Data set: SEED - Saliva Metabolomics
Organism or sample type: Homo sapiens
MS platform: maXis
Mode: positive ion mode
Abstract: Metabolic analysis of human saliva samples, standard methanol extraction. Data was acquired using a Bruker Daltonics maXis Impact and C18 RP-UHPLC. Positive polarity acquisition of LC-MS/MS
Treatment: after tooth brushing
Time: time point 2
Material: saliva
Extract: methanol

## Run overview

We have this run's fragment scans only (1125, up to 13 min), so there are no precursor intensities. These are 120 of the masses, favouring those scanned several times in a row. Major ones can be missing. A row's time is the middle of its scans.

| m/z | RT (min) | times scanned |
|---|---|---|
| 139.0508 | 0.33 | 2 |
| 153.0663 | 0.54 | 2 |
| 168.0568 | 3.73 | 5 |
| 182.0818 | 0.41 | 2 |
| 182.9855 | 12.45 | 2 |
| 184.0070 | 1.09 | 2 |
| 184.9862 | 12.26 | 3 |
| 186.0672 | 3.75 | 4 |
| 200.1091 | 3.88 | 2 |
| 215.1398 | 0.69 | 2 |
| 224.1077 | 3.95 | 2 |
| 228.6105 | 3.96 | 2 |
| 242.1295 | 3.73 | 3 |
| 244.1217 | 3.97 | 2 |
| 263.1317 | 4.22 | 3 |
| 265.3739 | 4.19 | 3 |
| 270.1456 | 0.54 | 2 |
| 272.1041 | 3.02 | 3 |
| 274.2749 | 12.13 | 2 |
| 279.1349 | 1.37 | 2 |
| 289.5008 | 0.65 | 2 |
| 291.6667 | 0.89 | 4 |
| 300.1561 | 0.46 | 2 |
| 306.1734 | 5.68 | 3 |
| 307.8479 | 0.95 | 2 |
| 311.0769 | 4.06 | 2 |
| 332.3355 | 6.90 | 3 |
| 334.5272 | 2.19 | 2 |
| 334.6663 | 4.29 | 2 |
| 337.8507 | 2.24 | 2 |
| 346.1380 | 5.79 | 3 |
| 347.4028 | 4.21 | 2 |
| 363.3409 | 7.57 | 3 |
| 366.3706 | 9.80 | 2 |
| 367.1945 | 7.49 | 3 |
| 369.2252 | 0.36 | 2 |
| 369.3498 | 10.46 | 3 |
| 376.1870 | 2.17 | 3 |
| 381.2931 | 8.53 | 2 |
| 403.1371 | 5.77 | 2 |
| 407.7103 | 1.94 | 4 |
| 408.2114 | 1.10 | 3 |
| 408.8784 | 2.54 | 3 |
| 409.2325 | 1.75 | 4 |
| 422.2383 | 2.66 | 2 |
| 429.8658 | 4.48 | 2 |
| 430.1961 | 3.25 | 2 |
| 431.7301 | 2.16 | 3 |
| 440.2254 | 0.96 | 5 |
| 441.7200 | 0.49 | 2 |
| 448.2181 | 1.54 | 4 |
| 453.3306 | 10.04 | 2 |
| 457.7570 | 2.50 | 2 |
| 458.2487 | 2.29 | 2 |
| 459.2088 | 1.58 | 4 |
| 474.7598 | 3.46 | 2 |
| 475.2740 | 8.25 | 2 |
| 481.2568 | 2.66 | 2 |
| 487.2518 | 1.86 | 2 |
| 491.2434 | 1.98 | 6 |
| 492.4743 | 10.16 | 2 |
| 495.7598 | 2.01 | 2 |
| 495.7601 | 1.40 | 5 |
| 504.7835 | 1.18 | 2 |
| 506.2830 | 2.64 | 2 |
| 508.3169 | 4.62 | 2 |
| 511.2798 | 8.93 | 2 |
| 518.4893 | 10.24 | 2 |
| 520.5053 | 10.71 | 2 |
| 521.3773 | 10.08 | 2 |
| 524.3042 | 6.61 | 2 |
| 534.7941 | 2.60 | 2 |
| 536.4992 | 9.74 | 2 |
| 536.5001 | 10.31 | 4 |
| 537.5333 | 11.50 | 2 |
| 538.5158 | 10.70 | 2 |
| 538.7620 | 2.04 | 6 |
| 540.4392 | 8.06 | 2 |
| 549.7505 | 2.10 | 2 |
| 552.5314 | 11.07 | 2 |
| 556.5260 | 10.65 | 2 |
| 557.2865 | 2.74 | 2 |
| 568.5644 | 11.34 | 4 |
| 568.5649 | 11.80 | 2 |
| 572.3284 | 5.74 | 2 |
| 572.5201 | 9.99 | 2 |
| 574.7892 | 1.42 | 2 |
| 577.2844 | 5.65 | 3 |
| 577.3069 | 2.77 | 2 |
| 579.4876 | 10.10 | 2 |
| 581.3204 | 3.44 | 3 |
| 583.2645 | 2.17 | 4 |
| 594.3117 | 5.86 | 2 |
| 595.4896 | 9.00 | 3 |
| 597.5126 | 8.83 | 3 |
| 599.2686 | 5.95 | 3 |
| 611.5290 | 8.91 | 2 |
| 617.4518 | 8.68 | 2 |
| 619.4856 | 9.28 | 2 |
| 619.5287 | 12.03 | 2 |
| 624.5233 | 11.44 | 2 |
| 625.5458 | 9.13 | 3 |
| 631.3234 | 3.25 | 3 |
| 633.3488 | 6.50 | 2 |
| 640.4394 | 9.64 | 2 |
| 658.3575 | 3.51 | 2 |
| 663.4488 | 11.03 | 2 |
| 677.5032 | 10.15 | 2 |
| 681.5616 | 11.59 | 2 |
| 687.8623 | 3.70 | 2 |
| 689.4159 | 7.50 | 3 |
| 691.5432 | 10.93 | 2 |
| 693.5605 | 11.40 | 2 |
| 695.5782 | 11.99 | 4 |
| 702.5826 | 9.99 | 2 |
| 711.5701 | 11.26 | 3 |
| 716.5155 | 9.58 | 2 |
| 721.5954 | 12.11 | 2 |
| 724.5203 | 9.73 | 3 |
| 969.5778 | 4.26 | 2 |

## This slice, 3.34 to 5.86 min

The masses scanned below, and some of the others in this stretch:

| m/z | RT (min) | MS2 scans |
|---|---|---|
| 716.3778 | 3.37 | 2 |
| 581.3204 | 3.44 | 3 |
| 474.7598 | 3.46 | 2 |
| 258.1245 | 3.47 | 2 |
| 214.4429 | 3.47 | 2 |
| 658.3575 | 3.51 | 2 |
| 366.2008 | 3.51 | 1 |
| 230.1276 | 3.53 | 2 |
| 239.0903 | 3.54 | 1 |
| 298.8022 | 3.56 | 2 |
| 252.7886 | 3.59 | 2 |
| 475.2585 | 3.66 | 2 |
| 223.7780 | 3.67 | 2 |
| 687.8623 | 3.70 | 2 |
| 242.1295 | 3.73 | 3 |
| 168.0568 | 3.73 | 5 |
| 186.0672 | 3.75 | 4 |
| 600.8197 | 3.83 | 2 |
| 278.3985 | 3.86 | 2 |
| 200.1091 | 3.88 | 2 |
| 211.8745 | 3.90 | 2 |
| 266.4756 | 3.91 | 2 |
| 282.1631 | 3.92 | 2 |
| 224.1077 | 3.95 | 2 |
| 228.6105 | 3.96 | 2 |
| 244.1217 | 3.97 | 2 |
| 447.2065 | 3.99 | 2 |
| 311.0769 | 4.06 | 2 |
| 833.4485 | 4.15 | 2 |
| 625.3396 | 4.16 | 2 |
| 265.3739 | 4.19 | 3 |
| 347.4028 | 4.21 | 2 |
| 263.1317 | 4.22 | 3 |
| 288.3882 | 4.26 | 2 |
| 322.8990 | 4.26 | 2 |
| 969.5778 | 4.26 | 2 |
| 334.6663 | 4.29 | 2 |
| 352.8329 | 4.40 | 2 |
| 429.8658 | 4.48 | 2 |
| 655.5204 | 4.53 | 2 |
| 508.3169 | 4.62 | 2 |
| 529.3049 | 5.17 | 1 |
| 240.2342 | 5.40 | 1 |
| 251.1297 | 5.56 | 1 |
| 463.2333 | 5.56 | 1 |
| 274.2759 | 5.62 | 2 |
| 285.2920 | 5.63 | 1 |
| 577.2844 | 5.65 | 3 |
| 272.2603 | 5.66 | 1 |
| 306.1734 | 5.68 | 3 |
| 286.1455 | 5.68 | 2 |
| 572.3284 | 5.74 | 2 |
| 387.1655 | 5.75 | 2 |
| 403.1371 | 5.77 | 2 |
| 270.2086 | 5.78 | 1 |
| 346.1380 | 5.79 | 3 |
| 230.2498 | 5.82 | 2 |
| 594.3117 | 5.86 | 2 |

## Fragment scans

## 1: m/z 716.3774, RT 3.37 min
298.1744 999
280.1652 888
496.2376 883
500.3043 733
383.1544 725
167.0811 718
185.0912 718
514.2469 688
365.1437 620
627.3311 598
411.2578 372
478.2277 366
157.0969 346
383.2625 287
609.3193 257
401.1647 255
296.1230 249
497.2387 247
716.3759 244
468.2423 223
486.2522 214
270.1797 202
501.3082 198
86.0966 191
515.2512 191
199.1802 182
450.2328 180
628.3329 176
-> Ion C31H54N7O12+, likely [M+H]+ of C31H53N7O12; structure open. Confidence 0.82.
Peak formulas, by exact mass:
716.3759 C31H54N7O12+ precursor
627.3311 C28H47N6O10+ (loss of C3H7NO2)
280.1652 C14H22N3O3+
199.1802 C11H23N2O+
185.0912 C8H13N2O3+
167.0811 C8H11N2O2+
157.0969 C7H13N2O2+
86.0966 C5H12N+

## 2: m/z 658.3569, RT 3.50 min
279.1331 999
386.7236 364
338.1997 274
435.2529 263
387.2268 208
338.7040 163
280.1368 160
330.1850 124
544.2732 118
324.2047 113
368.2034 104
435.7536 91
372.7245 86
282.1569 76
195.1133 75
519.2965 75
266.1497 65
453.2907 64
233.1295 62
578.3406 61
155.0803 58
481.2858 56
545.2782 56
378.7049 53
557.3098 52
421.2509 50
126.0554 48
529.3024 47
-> Ion formula probably C32H48N7O8+. Confidence 0.67.
Peak formulas, by exact mass:
557.3098 C28H41N6O6+
544.2732 C27H38N5O7+
266.1497 C13H20N3O3+
233.1295 C13H17N2O2+
195.1133 C10H15N2O2+
155.0803 C7H11N2O2+
126.0554 C6H8NO2+

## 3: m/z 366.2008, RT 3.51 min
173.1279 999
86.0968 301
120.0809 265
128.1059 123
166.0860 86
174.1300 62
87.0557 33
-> [M+H]+ of C18H27N3O5; a weak lead is Ser-Leu-Phe, CC(C)CC(NC(=O)C(N)CO)C(=O)NC(Cc1ccccc1)C(=O)O or something close to it. Confidence 0.53. Class: Polypeptides.
Peak formulas, by exact mass:
173.1279 C8H17N2O2+
166.0860 C9H12NO2+
128.1059 C7H14NO+
120.0809 C8H10N+
86.0968 C5H12N+
Structure candidates for C18H27N3O5 [M+H]+, most likely first:
0.26 Ser-Leu-Phe, CC(C)CC(NC(=O)C(N)CO)C(=O)NC(Cc1ccccc1)C(=O)O
0.07 Ser-Ile-Phe, CCC(C)C(NC(=O)C(N)CO)C(=O)NC(Cc1ccccc1)C(=O)O
0.67 something else

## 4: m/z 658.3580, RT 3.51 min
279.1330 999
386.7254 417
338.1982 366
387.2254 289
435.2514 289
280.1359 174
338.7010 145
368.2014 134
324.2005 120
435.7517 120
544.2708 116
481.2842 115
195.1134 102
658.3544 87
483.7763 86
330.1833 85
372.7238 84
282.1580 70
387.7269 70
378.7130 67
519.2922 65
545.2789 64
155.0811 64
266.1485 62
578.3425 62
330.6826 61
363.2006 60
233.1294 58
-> Ion formula probably C32H48N7O8+. Confidence 0.67.
Peak formulas, by exact mass:
658.3544 C32H48N7O8+ precursor
545.2789 C31H37N4O5+
233.1294 C13H17N2O2+
195.1134 C10H15N2O2+
155.0811 C7H11N2O2+

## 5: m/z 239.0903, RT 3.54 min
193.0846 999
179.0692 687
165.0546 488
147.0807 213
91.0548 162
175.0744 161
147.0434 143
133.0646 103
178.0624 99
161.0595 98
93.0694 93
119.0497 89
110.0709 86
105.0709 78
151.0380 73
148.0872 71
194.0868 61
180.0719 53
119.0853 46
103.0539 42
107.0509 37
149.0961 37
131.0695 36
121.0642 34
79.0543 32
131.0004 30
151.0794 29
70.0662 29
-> Ion C12H15O5+, likely [M+H]+ of C12H14O5; structure open. Confidence 0.77.
Peak formulas, by exact mass:
193.0846 C11H13O3+ (loss of CH2O2)
179.0692 C10H11O3+ (loss of C2H4O2)
175.0744 C11H11O2+ (loss of CH2O2 + H2O)
165.0546 C9H9O3+ (loss of C3H6O2)
161.0595 C10H9O2+ (loss of C2H6O3)
151.0380 C8H7O3+ (loss of C4H8O2)
147.0807 C10H11O+ (loss of C2H4O4)
147.0434 C9H7O2+ (loss of C3H8O3)
133.0646 C9H9O+
119.0853 C9H11+
119.0497 C8H7O+
105.0709 C8H9+
103.0539 C8H7+
93.0694 C7H9+
91.0548 C7H7+
Structure candidates for C12H14O5 [M+H]+, most likely first:
0.40 3-carboxy-4-methyl-5-propylene-2-furanpropanoic acid, CC=Cc1oc(CCC(=O)O)c(C(=O)O)c1C
0.05 3,4-dimethyl-5-carboxyethyl-2-furanacrylic acid, Cc1c(C=CC(=O)O)oc(CCC(=O)O)c1C
0.55 something else

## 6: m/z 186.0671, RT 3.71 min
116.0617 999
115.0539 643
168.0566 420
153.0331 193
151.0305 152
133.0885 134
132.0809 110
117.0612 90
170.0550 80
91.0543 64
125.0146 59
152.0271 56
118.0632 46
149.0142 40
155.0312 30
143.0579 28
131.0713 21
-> Ion formula probably C9H13ClNO+. Confidence 0.90. Class: Benzene and substituted derivatives. May be an in-source fragment.
Peak formulas, by exact mass:
168.0566 C9H11ClN+ (loss of H2O)
152.0271 C8H7ClN+
151.0305 C9H8Cl+ (loss of H2O + NH3)
132.0809 C9H10N+
125.0146 C7H6Cl+ (loss of C2H7NO)
91.0543 C7H7+ (loss of C2H6ClNO)

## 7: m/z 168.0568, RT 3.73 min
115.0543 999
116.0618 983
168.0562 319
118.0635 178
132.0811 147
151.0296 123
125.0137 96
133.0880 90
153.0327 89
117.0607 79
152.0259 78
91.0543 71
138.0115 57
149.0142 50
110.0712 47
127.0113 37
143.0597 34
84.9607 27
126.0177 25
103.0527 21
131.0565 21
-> Ion formula C9H11ClN+; adduct and structure open. Confidence 1.00. Class: Benzene and substituted derivatives. May be an in-source fragment.
Peak formulas, by exact mass:
168.0562 C9H11ClN+ precursor
152.0259 C8H7ClN+ (loss of CH4)
151.0296 C9H8Cl+ (loss of NH3)
138.0115 C7H5ClN+ (loss of C2H6)
132.0811 C9H10N+ (loss of HCl)
125.0137 C7H6Cl+ (loss of C2H5N)
91.0543 C7H7+ (loss of C2H4ClN)

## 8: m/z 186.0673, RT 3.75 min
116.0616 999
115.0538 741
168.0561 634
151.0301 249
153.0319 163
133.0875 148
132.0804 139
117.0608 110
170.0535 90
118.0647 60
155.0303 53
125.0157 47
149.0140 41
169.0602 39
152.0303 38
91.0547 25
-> Ion formula probably C9H13ClNO+. Confidence 0.90. Class: Benzene and substituted derivatives. May be an in-source fragment.
Peak formulas, by exact mass:
168.0561 C9H11ClN+ (loss of H2O)
151.0301 C9H8Cl+ (loss of H2O + NH3)
132.0804 C9H10N+
125.0157 C7H6Cl+ (loss of C2H7NO)

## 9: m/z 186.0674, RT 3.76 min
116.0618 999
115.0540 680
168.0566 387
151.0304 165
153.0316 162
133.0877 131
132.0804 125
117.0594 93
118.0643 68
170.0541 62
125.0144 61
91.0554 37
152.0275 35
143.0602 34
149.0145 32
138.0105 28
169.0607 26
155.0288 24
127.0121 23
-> Ion formula probably C9H13ClNO+. Confidence 0.90. Class: Benzene and substituted derivatives. May be an in-source fragment.
Peak formulas, by exact mass:
168.0566 C9H11ClN+ (loss of H2O)
151.0304 C9H8Cl+ (loss of H2O + NH3)
132.0804 C9H10N+
125.0144 C7H6Cl+ (loss of C2H7NO)

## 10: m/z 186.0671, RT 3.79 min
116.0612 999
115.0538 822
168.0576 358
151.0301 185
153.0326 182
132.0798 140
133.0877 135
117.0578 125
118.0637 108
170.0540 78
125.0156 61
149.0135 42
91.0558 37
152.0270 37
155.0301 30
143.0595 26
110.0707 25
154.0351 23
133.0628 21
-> Ion formula probably C9H13ClNO+. Confidence 0.90. Class: Benzene and substituted derivatives. May be an in-source fragment.
Peak formulas, by exact mass:
168.0576 C9H11ClN+ (loss of H2O)
151.0301 C9H8Cl+ (loss of H2O + NH3)
132.0798 C9H10N+
125.0156 C7H6Cl+ (loss of C2H7NO)

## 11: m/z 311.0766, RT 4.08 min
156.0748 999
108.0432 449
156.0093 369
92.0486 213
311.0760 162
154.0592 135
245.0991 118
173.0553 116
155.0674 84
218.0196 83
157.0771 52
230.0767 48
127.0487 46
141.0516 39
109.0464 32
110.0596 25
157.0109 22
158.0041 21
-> Likely Sulfadimethoxine, COc1cc(NS(=O)(=O)c2ccc(N)cc2)nc(OC)n1 (C12H14N4O4S, [M+H]+). Confidence 0.79. Class: Benzene and substituted derivatives.
Peak formulas, by exact mass:
173.0553 C6H9N2O4+
156.0748 C6H10N3O2+ (*Nc1cc(OC)nc(OC)n1)
154.0592 C6H8N3O2+ (*Nc1cc(OC)nc(OC)n1)
127.0487 C5H7N2O2+
108.0432 C6H6NO+
92.0486 C6H6N+ (*c1ccc(N)cc1)
Structure candidates for C12H14N4O4S [M+H]+, most likely first:
0.79 Sulfadimethoxine, COc1cc(NS(=O)(=O)c2ccc(N)cc2)nc(OC)n1
0.09 sulphamoprine, COc1cc(OC)nc(NS(=O)(=O)c2ccc(N)cc2)n1
0.05 Sulfadoxine, COc1ncnc(NS(=O)(=O)c2ccc(N)cc2)c1OC
0.07 something else

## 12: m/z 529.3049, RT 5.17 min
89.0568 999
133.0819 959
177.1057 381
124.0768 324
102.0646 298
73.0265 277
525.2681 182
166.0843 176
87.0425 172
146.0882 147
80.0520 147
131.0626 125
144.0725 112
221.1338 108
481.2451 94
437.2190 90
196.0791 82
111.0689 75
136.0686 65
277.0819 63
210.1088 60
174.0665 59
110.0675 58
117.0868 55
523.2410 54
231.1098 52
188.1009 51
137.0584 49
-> Ion formula probably C28H41N4O6+. The call may need more than this one scan. Confidence 0.62.
Peak formulas, by exact mass:
481.2451 C26H33N4O5+
277.0819 C13H13N2O5+
231.1098 C8H15N4O4+
221.1338 C17H17+
210.1088 C6H16N3O5+
188.1009 C7H14N3O3+
174.0665 C9H8N3O+
124.0768 C7H10NO+
102.0646 C3H8N3O+

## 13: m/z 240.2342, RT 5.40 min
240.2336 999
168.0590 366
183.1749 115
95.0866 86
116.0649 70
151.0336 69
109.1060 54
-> Ion formula probably C15H30NO+. A better scan would help confirm this.

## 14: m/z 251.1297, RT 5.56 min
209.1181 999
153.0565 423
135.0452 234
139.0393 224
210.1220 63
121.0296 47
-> Ion C14H19O4+, likely [M+H]+ of C14H18O4; structure open. Confidence 0.79.
Peak formulas, by exact mass:
209.1181 C12H17O3+ (loss of C2H2O)
139.0393 C7H7O3+
135.0452 C8H7O2+
121.0296 C7H5O2+

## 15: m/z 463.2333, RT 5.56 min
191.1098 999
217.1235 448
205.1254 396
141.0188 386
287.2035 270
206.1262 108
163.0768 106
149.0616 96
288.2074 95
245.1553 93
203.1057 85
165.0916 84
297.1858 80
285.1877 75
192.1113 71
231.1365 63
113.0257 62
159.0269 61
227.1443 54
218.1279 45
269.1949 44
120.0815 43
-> Ion formula C25H35O8+; adduct and structure open. Much of the strong signal is not assigned to this ion.

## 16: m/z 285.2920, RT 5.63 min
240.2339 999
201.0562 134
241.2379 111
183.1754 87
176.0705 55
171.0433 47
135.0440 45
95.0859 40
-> [M+H]+ of C17H36N2O; probably N-[3-(Dimethylamino)propyl]dodecanamide, CCCCCCCCCCCC(=O)NCCCN(C)C or a near isomer. Confidence 0.88. Class: Fatty Acyls.
Peak formulas, by exact mass:
240.2339 C15H30NO+ (loss of C2H7N)
183.1754 C12H23O+

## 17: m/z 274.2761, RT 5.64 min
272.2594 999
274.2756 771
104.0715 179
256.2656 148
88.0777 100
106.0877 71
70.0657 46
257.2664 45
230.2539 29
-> Ion formula probably C16H36NO2+.

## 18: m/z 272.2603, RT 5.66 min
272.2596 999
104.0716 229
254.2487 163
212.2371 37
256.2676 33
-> Ion C16H34NO2+, likely [M+H]+ of C16H33NO2; structure open. Confidence 0.77.
Peak formulas, by exact mass:
272.2596 C16H34NO2+ precursor
254.2487 C16H32NO+ (loss of H2O)
212.2371 C14H30N+ (loss of C2H4O2)
104.0716 C4H10NO2+
Structure candidates, most likely first:
0.35 2-(Dodecyldimethylammonio)acetate, CCCCCCCCCCCC[N+](C)(C)CC(=O)[O-] as [M+H]+
0.04 Dodecyl methacrylate, C=C(C)C(=O)OCCCCCCCCCCCC as [M+NH4]+
0.03 3-dehydrohexadecasphinganine, CCCCCCCCCCCCCC(=O)C(N)CO as [M+H]+
0.58 something else

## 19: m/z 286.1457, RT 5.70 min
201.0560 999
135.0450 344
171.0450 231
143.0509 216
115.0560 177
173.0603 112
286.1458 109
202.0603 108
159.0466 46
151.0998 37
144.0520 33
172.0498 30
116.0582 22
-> Ion formula C17H20NO3+; adduct and structure open. Confidence 0.98. Class: Benzodioxoles. A better scan would help confirm this.
Peak formulas, by exact mass:
286.1458 C17H20NO3+ precursor
201.0560 C12H9O3+ (loss of C5H11N)
173.0603 C11H9O2+
171.0450 C11H7O2+
143.0509 C10H7O+
135.0450 C8H7O2+
115.0560 C9H7+

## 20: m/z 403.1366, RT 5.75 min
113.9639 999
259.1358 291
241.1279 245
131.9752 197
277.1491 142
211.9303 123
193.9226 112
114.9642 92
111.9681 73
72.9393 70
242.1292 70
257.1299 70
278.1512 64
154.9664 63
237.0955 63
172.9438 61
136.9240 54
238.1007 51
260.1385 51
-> Probably not a sample metabolite as such: iron adduct ion, FeC16H31N2O4S+. A better scan would help confirm this. Confidence 0.81.

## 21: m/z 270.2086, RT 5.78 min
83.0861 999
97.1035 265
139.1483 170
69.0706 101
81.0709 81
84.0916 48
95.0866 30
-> Ion formula probably C15H28NO3+. A better scan would help confirm this. Confidence 0.70.
Peak formulas, by exact mass:
139.1483 C10H19+
83.0861 C6H11+
81.0709 C6H9+
69.0706 C5H9+

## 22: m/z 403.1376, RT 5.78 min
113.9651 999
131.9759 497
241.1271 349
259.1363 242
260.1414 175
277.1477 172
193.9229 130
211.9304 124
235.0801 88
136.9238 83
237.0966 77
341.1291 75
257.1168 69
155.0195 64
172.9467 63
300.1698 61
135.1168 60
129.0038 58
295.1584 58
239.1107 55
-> Probably not a sample metabolite as such: iron adduct ion, FeC16H31N2O4S+. Confidence 0.83.

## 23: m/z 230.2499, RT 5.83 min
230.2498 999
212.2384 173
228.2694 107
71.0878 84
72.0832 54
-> Ion formula probably C14H32NO+.

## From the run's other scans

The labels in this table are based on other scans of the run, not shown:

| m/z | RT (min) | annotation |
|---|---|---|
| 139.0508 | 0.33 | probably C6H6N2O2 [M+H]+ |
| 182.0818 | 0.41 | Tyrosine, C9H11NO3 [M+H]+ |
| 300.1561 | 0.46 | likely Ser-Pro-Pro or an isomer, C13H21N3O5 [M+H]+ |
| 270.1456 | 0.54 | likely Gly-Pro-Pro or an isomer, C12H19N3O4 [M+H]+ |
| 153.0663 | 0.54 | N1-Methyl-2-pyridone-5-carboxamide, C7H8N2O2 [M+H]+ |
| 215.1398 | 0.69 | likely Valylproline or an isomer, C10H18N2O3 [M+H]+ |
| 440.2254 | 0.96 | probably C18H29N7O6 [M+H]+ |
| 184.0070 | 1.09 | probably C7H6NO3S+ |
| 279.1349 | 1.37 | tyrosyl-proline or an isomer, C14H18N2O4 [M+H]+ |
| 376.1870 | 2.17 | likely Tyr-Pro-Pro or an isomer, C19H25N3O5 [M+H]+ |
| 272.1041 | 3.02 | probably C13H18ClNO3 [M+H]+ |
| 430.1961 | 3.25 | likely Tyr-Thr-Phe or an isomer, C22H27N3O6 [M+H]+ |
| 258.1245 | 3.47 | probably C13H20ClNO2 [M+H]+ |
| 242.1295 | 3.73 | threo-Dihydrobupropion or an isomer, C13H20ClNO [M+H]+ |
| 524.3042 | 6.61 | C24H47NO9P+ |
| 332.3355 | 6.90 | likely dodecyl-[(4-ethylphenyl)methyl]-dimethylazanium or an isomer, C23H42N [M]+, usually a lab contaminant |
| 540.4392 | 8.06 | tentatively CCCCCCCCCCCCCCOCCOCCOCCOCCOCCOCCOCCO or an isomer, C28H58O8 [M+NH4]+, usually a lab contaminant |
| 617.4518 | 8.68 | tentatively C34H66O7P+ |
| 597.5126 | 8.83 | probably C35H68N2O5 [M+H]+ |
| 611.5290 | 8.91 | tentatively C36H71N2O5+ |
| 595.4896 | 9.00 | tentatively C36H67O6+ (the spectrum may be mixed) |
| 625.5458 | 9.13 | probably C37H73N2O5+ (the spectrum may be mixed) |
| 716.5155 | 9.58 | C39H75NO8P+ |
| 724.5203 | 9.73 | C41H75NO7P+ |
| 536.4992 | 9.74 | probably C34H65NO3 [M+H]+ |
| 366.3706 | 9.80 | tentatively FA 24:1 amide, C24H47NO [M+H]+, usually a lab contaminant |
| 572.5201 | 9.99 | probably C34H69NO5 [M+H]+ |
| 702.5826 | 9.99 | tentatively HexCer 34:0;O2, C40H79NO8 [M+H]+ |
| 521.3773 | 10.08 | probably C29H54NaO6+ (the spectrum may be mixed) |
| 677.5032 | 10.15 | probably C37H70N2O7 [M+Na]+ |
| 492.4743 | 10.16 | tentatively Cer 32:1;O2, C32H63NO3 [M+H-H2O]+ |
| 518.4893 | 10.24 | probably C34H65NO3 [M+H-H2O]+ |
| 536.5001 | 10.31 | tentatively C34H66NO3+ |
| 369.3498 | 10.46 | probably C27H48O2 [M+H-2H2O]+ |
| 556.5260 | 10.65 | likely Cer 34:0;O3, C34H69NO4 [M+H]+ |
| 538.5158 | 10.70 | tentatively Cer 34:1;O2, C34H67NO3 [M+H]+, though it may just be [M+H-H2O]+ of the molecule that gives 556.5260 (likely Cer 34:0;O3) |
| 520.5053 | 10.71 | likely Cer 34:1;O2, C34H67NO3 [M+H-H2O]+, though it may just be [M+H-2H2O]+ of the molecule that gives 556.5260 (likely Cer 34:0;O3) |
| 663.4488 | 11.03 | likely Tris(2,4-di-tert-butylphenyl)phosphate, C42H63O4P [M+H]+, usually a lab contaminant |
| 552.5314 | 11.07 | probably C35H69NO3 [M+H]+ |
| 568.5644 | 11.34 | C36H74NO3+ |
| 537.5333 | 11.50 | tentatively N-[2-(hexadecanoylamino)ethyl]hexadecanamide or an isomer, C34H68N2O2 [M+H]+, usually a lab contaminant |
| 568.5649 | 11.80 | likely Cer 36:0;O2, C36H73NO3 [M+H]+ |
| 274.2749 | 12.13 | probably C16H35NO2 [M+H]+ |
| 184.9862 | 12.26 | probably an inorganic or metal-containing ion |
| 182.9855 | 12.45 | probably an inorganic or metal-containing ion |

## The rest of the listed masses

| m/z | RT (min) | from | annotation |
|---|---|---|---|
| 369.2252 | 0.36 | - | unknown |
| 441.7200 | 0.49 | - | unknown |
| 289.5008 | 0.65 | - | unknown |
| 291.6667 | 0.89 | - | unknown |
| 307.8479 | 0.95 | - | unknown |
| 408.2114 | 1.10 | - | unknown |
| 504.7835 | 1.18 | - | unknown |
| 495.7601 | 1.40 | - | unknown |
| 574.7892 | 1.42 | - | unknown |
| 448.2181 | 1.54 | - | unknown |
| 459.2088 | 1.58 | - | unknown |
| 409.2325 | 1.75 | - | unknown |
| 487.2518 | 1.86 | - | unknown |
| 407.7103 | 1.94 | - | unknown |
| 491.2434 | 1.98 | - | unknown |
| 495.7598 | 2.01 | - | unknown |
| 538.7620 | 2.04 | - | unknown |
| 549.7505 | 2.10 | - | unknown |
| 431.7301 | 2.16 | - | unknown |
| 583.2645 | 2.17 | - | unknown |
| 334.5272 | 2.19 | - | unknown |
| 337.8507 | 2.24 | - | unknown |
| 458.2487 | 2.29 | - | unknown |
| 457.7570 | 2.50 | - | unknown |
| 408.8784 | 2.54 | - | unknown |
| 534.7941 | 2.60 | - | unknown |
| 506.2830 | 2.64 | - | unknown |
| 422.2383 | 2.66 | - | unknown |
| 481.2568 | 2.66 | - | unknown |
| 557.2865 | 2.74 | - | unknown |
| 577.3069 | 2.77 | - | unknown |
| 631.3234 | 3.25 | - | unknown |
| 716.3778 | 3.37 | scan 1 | probably C31H53N7O12 [M+H]+ |
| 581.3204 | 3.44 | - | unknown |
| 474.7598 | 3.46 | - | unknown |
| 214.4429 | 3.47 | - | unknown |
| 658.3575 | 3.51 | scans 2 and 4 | tentatively C32H48N7O8+ |
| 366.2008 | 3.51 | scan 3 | tentatively Ser-Leu-Phe or an isomer, C18H27N3O5 [M+H]+ |
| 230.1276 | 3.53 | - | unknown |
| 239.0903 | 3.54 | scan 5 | probably C12H14O5 [M+H]+ |
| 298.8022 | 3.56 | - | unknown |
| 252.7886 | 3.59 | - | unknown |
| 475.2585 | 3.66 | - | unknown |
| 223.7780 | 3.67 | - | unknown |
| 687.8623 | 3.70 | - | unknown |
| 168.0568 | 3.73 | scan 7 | C9H11ClN+ |
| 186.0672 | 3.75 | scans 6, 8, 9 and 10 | tentatively C9H13ClNO+ |
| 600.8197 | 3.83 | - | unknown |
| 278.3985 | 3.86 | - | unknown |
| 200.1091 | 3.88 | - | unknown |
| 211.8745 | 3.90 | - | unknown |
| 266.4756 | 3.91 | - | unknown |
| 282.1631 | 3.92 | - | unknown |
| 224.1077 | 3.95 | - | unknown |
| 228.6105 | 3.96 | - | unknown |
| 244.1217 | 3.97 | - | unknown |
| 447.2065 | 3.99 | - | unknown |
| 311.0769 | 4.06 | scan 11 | likely Sulfadimethoxine, C12H14N4O4S [M+H]+, often an added standard |
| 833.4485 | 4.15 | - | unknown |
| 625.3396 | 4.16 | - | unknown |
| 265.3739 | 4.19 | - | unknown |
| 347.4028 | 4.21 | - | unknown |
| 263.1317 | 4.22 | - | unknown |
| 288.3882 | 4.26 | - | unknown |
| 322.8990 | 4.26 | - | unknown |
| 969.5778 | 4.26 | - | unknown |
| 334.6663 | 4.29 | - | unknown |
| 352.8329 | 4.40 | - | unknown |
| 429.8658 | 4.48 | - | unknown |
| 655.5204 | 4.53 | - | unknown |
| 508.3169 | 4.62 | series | probably a PEG-type polymer or detergent, in a series with steps of C2H4O |
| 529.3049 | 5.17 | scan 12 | tentatively C28H41N4O6+ |
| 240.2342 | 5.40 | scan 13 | tentatively C15H30NO+ |
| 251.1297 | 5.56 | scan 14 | probably C14H18O4 [M+H]+ |
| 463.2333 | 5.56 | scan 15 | probably C25H35O8+ (the spectrum may be mixed) |
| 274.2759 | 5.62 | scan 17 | tentatively C16H36NO2+ |
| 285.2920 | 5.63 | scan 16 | likely N-[3-(Dimethylamino)propyl]dodecanamide or an isomer, C17H36N2O [M+H]+, usually a lab contaminant |
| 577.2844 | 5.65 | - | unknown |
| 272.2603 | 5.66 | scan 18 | probably C16H33NO2 [M+H]+ |
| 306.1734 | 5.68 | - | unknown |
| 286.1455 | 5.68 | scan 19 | probably C17H20NO3+ |
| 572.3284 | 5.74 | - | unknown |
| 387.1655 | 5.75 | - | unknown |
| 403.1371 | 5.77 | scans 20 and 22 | probably an iron adduct ion |
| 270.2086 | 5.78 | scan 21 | tentatively C15H28NO3+ |
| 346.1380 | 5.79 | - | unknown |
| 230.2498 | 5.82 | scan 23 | tentatively C14H32NO+ |
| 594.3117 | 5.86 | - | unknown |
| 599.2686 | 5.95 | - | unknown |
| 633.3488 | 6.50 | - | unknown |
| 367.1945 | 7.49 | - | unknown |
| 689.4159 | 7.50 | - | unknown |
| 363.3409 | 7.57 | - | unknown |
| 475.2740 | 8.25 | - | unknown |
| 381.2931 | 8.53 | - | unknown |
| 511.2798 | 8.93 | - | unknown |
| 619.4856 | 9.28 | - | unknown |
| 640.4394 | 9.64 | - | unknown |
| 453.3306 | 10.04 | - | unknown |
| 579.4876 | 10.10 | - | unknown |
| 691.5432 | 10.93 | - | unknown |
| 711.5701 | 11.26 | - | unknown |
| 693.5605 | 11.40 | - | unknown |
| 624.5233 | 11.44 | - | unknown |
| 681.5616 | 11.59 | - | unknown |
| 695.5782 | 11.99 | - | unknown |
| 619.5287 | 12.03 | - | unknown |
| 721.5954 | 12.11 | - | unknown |